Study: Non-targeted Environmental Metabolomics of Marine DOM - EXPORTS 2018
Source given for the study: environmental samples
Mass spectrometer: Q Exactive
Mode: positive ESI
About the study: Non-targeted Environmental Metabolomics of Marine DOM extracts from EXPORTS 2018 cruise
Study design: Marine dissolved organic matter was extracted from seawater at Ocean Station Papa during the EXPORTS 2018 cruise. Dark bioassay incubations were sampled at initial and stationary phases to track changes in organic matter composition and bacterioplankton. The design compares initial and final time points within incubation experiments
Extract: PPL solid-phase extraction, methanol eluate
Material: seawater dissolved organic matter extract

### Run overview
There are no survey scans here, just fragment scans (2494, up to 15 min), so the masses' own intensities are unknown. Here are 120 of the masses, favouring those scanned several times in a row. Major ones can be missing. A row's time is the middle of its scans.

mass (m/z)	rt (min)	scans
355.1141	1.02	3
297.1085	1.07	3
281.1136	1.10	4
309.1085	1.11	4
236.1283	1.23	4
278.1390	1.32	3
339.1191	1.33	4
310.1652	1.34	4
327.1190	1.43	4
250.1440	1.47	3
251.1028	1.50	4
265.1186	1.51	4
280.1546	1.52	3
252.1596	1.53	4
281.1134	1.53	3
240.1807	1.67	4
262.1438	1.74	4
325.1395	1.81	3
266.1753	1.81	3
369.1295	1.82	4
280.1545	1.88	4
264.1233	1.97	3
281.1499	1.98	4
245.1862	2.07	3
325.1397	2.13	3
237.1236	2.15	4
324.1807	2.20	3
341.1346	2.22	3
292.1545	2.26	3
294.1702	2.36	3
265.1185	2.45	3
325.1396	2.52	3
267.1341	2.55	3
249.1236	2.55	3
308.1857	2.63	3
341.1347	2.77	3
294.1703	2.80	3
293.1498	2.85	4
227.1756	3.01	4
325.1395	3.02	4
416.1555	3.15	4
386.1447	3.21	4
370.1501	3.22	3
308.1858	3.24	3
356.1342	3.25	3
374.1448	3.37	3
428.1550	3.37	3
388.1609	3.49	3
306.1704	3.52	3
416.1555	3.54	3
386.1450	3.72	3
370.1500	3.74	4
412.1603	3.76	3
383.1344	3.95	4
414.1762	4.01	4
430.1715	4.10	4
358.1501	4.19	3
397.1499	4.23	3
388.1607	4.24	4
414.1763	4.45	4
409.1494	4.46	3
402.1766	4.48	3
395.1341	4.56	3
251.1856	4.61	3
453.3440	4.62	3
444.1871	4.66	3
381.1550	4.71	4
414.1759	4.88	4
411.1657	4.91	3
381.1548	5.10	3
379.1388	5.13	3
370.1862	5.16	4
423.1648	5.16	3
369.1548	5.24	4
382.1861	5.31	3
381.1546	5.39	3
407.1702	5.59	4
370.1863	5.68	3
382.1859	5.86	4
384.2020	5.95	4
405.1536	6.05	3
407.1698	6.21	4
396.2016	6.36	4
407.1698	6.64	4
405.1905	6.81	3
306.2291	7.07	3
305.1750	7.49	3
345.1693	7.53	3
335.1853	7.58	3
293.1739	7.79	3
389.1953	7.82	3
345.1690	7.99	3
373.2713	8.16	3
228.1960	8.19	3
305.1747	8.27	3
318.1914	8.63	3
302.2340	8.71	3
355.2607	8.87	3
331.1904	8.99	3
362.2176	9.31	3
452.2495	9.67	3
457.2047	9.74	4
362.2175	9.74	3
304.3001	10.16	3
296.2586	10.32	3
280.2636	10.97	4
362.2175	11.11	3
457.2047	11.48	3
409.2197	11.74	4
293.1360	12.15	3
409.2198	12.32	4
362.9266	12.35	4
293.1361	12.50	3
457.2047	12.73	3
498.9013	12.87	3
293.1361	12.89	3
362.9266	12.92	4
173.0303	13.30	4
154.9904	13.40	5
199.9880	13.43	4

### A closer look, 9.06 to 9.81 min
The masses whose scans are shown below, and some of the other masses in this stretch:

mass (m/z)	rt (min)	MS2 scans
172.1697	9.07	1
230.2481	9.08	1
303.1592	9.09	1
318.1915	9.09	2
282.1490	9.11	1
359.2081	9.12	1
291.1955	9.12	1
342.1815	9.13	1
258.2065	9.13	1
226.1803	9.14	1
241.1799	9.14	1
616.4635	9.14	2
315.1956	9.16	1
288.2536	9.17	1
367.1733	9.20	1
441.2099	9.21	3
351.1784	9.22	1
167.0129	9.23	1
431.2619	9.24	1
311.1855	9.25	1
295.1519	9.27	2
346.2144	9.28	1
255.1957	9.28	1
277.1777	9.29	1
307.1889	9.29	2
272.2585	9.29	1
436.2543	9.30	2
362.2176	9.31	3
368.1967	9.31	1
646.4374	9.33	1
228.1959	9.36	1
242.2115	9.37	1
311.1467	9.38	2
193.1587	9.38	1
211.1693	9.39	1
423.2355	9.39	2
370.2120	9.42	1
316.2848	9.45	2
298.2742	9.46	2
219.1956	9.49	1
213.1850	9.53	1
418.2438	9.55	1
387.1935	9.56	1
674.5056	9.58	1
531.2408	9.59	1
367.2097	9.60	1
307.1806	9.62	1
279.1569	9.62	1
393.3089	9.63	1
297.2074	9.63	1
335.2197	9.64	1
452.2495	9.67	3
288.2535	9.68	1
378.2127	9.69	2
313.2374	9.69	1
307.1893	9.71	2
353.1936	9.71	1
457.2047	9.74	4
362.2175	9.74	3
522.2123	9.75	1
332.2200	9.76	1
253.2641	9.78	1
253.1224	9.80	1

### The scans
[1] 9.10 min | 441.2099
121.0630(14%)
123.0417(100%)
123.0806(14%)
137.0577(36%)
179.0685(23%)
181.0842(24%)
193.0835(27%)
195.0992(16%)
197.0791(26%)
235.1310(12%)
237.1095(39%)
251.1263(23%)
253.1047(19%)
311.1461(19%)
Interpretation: C20H34NaO9+; most likely C20H34O9 as [M+Na]+. No structure assigned. Confidence 0.78.

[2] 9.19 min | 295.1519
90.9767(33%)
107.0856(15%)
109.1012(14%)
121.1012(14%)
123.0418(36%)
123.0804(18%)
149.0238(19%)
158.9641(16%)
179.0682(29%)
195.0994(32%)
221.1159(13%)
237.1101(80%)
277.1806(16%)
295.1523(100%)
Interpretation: Best ion formula, uncertain: C14H24NaO5+. Confidence 0.54.

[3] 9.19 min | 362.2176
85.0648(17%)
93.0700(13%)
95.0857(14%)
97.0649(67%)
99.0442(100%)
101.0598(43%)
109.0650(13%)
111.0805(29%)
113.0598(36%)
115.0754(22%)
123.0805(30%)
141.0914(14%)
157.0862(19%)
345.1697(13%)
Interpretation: C17H32NO7+; most likely C17H28O7 as [M+NH4]+. No structure assigned. Confidence 0.76.

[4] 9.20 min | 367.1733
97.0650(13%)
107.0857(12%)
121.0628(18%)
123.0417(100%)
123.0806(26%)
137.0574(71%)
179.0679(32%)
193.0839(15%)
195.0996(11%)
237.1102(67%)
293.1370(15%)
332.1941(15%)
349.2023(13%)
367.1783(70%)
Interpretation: Formula candidates: C17H28NaO7+, score 0.10. Small ions: 107.0857 C8H11+, 97.0650 C6H9O+.

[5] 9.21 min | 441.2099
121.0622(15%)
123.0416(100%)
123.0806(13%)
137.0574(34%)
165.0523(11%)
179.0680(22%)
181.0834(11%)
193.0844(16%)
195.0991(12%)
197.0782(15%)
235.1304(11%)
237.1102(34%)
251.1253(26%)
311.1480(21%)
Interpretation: C20H34NaO9+; most likely C20H34O9 as [M+Na]+. No structure assigned. Confidence 0.79.

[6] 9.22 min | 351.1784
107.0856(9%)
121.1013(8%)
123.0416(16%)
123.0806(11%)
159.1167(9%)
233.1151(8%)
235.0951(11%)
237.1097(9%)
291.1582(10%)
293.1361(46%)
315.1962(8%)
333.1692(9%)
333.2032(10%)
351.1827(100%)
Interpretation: Neutral losses: H2O to 333.1692, C2H4O2 to 291.1582. Small ions: 159.1167 C12H15+, 121.1013 C9H13+, 107.0856 C8H11+.

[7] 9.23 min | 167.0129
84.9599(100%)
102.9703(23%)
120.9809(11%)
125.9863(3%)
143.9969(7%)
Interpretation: Reads as inorganic or metal-containing ion. Confidence 0.80.

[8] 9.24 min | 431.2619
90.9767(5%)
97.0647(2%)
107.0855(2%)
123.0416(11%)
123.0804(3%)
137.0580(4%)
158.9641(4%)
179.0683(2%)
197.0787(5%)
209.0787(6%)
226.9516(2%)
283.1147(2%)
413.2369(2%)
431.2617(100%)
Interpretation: Small ions: 107.0855 C8H11+, 97.0647 C6H9O+.

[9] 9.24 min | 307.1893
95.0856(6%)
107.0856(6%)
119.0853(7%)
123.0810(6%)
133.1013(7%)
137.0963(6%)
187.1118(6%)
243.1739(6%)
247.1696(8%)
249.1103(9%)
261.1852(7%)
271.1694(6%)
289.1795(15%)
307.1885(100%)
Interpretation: Neutral losses: H2O to 289.1795, 2 H2O to 271.1694, CH2O2 + H2O to 243.1739. Small ions: 137.0963 C9H13O+, 133.1013 C10H13+, 119.0853 C9H11+, 107.0856 C8H11+, 95.0856 C7H11+.

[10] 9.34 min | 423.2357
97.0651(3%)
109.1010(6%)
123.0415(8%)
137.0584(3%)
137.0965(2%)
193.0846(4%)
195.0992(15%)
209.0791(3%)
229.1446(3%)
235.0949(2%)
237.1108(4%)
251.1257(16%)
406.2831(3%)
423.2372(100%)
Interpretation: C21H36NaO7+; most likely C21H36O7 as [M+Na]+. No structure assigned. Confidence 0.96.

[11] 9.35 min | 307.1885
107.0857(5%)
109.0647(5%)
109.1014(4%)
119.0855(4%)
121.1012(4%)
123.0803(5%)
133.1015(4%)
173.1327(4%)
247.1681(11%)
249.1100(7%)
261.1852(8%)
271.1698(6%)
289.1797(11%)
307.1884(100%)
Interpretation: Neutral losses: C2H4O2 to 247.1681. Small ions: 121.1012 C9H13+, 119.0855 C9H11+, 109.1014 C8H13+, 109.0647 C7H9O+, 107.0857 C8H11+.

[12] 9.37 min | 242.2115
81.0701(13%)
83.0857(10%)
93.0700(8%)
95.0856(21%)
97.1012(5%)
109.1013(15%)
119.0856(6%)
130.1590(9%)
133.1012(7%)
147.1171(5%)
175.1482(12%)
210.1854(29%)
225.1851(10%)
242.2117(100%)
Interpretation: The ion is C14H28NO2+. Confidence 1.00.

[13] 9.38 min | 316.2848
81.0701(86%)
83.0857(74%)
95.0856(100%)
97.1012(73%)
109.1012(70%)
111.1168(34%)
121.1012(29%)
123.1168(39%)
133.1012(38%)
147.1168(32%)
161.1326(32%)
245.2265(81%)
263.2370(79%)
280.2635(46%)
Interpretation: The ion is C18H38NO3+. Confidence 1.00.

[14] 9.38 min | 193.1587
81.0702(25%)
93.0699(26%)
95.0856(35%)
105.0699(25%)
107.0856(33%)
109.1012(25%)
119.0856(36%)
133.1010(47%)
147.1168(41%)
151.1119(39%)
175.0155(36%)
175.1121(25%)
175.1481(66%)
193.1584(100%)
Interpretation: The ion is C13H21O+. May be an in-source fragment. Confidence 1.00.

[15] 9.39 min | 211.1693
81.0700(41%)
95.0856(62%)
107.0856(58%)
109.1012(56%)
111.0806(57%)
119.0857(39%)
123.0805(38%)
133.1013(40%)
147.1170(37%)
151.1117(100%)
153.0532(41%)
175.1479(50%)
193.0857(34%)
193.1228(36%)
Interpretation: C13H23O2+; most likely C13H22O2 as [M+H]+. No structure assigned. Confidence 0.96.

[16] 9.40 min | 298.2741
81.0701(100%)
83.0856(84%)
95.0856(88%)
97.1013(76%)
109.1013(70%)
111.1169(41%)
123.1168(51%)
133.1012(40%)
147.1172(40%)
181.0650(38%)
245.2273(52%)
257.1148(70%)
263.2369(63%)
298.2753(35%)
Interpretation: The ion is C18H36NO2+. Confidence 1.00. Likely class: Fatty Acyls.

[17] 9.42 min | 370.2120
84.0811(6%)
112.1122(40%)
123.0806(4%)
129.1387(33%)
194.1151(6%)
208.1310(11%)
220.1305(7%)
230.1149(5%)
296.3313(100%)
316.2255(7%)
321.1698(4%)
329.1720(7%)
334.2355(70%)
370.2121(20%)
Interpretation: Neutral losses: HCl to 334.2355. Small ions: 129.1387 C7H17N2+, 112.1122 C7H14N+, 84.0811 C5H10N+.

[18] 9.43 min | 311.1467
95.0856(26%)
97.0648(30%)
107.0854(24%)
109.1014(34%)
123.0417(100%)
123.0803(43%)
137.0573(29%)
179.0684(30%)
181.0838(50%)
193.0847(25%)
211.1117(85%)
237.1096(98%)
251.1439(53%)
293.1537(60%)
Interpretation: C14H24NaO6+; most likely C14H24O6 as [M+Na]+. No structure assigned. Confidence 0.90.

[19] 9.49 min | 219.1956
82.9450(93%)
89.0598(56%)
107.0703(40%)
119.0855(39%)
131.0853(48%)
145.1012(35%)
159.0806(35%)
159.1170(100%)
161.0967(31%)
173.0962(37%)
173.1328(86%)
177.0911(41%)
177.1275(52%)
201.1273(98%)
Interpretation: The ion is C12H27O3+. This scan alone may not settle the call. Much of the strong signal is not assigned to this ion.

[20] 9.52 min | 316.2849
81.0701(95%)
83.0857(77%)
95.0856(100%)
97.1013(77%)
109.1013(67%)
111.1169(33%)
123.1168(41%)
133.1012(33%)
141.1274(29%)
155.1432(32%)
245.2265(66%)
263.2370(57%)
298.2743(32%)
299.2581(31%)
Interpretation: The ion is C18H38NO3+. Confidence 1.00.

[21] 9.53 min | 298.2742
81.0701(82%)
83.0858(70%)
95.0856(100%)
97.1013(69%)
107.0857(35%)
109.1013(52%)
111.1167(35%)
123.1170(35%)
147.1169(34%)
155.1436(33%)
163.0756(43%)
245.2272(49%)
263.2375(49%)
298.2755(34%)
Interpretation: The ion is C18H36NO2+. Confidence 1.00.

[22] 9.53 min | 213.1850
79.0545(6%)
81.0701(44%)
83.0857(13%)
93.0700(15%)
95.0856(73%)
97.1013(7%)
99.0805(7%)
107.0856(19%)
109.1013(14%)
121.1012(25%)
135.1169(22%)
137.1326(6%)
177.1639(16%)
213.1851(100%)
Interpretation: C13H25O2+; most likely C13H24O2 as [M+H]+. No structure assigned. Confidence 0.89.

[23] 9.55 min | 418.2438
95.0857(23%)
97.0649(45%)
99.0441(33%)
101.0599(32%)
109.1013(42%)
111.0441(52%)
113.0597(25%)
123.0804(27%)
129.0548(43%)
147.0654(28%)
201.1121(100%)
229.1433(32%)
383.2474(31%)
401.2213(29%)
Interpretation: The ion is C20H36NO8+. Confidence 1.00.

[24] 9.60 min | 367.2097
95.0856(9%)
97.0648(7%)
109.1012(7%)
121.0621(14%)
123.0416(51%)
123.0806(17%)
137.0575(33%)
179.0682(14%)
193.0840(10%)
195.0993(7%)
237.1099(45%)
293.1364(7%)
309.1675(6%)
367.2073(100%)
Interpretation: C18H32NaO6+; most likely C18H32O6 as [M+Na]+. No structure assigned. Confidence 0.95.

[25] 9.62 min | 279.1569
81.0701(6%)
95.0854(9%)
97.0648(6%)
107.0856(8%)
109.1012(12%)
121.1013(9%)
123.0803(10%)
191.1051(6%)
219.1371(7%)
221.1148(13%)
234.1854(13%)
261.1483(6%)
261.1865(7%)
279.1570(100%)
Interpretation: C14H24NaO4+; most likely C14H24O4 as [M+Na]+. No structure assigned. This ion alone may not settle the call. Confidence 0.87.

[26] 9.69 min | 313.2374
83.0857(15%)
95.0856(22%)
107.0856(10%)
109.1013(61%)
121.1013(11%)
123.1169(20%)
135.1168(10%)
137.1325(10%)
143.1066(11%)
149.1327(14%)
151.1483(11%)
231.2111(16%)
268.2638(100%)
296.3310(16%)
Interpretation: C18H33O4+; most likely C18H32O4 as [M+H]+. No structure assigned. Confidence 0.77.

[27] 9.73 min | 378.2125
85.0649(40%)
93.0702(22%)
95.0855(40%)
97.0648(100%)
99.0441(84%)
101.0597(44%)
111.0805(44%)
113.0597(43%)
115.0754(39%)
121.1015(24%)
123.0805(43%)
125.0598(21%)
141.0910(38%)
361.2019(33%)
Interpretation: The ion is C17H32NO8+. Confidence 0.95.
Structure candidates for C17H28O8 [M+NH4]+, most likely first: C(OCC(COCC1CO1)(COCC1CO1)COCC1CO1)C1CO1: 25%; something else: 75%

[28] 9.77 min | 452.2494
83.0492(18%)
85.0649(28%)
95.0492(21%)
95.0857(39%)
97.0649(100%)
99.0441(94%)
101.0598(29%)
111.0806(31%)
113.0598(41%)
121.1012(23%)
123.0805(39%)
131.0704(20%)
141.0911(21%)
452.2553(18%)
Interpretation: C20H38NO10+; most likely C20H34O10 as [M+NH4]+. No structure assigned. Confidence 0.74.

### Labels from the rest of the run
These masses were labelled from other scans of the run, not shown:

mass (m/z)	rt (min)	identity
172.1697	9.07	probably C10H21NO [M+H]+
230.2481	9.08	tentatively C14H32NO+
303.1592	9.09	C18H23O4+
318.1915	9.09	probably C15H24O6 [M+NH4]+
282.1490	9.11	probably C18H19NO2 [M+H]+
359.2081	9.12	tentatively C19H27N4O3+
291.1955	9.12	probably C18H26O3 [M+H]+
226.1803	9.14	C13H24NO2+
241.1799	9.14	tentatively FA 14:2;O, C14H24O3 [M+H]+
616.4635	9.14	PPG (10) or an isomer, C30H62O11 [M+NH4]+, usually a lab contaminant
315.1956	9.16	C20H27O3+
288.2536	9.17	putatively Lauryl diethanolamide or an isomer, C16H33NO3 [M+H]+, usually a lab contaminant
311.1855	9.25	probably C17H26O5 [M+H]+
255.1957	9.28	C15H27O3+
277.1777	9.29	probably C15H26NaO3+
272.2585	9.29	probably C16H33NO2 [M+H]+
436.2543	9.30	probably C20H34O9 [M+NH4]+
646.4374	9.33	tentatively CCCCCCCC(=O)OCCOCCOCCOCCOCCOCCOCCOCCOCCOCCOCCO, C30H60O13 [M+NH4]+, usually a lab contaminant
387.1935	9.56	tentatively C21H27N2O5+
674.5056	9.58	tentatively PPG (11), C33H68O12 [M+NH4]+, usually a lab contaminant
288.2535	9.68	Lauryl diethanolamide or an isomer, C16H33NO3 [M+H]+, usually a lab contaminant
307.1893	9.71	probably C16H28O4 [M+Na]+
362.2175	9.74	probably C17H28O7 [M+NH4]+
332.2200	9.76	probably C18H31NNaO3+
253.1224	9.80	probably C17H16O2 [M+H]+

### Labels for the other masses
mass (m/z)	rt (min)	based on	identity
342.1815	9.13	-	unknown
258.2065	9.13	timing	probably [M+NH4]+ of the molecule that gives 241.1799 (tentatively FA 14:2;O)
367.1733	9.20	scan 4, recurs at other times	unknown (perhaps background, or a peak's tail)
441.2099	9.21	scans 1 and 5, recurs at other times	probably C20H34O9 [M+Na]+ (perhaps background, or a peak's tail)
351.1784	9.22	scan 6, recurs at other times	unknown (perhaps background, or a peak's tail)
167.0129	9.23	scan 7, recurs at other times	probably an inorganic or metal-containing ion (perhaps background, or a peak's tail)
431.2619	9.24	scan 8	unknown
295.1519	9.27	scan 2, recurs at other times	tentatively C14H24NaO5+ (perhaps background, or a peak's tail)
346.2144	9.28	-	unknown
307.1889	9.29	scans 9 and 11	unknown
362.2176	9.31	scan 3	probably C17H28O7 [M+NH4]+
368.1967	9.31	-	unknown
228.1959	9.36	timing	probably [M+NH4]+ of the molecule that gives 211.1693 (C13H22O2)
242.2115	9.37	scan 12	C14H28NO2+
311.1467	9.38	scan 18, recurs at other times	probably C14H24O6 [M+Na]+ (perhaps background, or a peak's tail)
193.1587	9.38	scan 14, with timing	probably [M+H-H2O]+ of the molecule that gives 211.1693 (C13H22O2)
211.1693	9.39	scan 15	probably C13H22O2 [M+H]+
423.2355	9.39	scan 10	probably C21H36O7 [M+Na]+
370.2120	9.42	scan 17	unknown
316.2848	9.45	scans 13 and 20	C18H38NO3+
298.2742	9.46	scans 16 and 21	C18H36NO2+
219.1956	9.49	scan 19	probably C12H27O3+ (the spectrum may be mixed)
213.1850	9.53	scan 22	probably C13H24O2 [M+H]+
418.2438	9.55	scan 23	C20H36NO8+
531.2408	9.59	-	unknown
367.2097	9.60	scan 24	probably C18H32O6 [M+Na]+
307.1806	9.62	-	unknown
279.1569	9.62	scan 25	probably C14H24O4 [M+Na]+
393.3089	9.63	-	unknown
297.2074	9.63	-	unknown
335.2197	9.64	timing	probably [M+Na]+ of the molecule that gives 313.2374 (C18H32O4)
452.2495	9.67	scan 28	probably C20H34O10 [M+NH4]+
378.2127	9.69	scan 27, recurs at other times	C17H32NO8+ (perhaps background, or a peak's tail)
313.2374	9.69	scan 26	probably C18H32O4 [M+H]+
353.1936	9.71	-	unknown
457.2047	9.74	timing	probably [M+Na]+ of the molecule that gives 452.2495 (C20H34O10)
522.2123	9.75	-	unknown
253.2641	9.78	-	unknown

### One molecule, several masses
- At 9.14 min, 2 masses probably come from one molecule, tentatively FA 14:2;O (C14H24O3): 241.1799 [M+H]+ and 258.2065 [M+NH4]+.
- At 9.39 min, 3 masses probably come from one molecule, C13H22O2: 211.1693 [M+H]+, 228.1959 [M+NH4]+ and 193.1587 [M+H-H2O]+.
- At 9.67 min, 2 masses probably come from one molecule, C20H34O10: 452.2495 [M+NH4]+ and 457.2047 [M+Na]+.
- At 9.69 min, 2 masses probably come from one molecule, C18H32O4: 313.2374 [M+H]+ and 335.2197 [M+Na]+.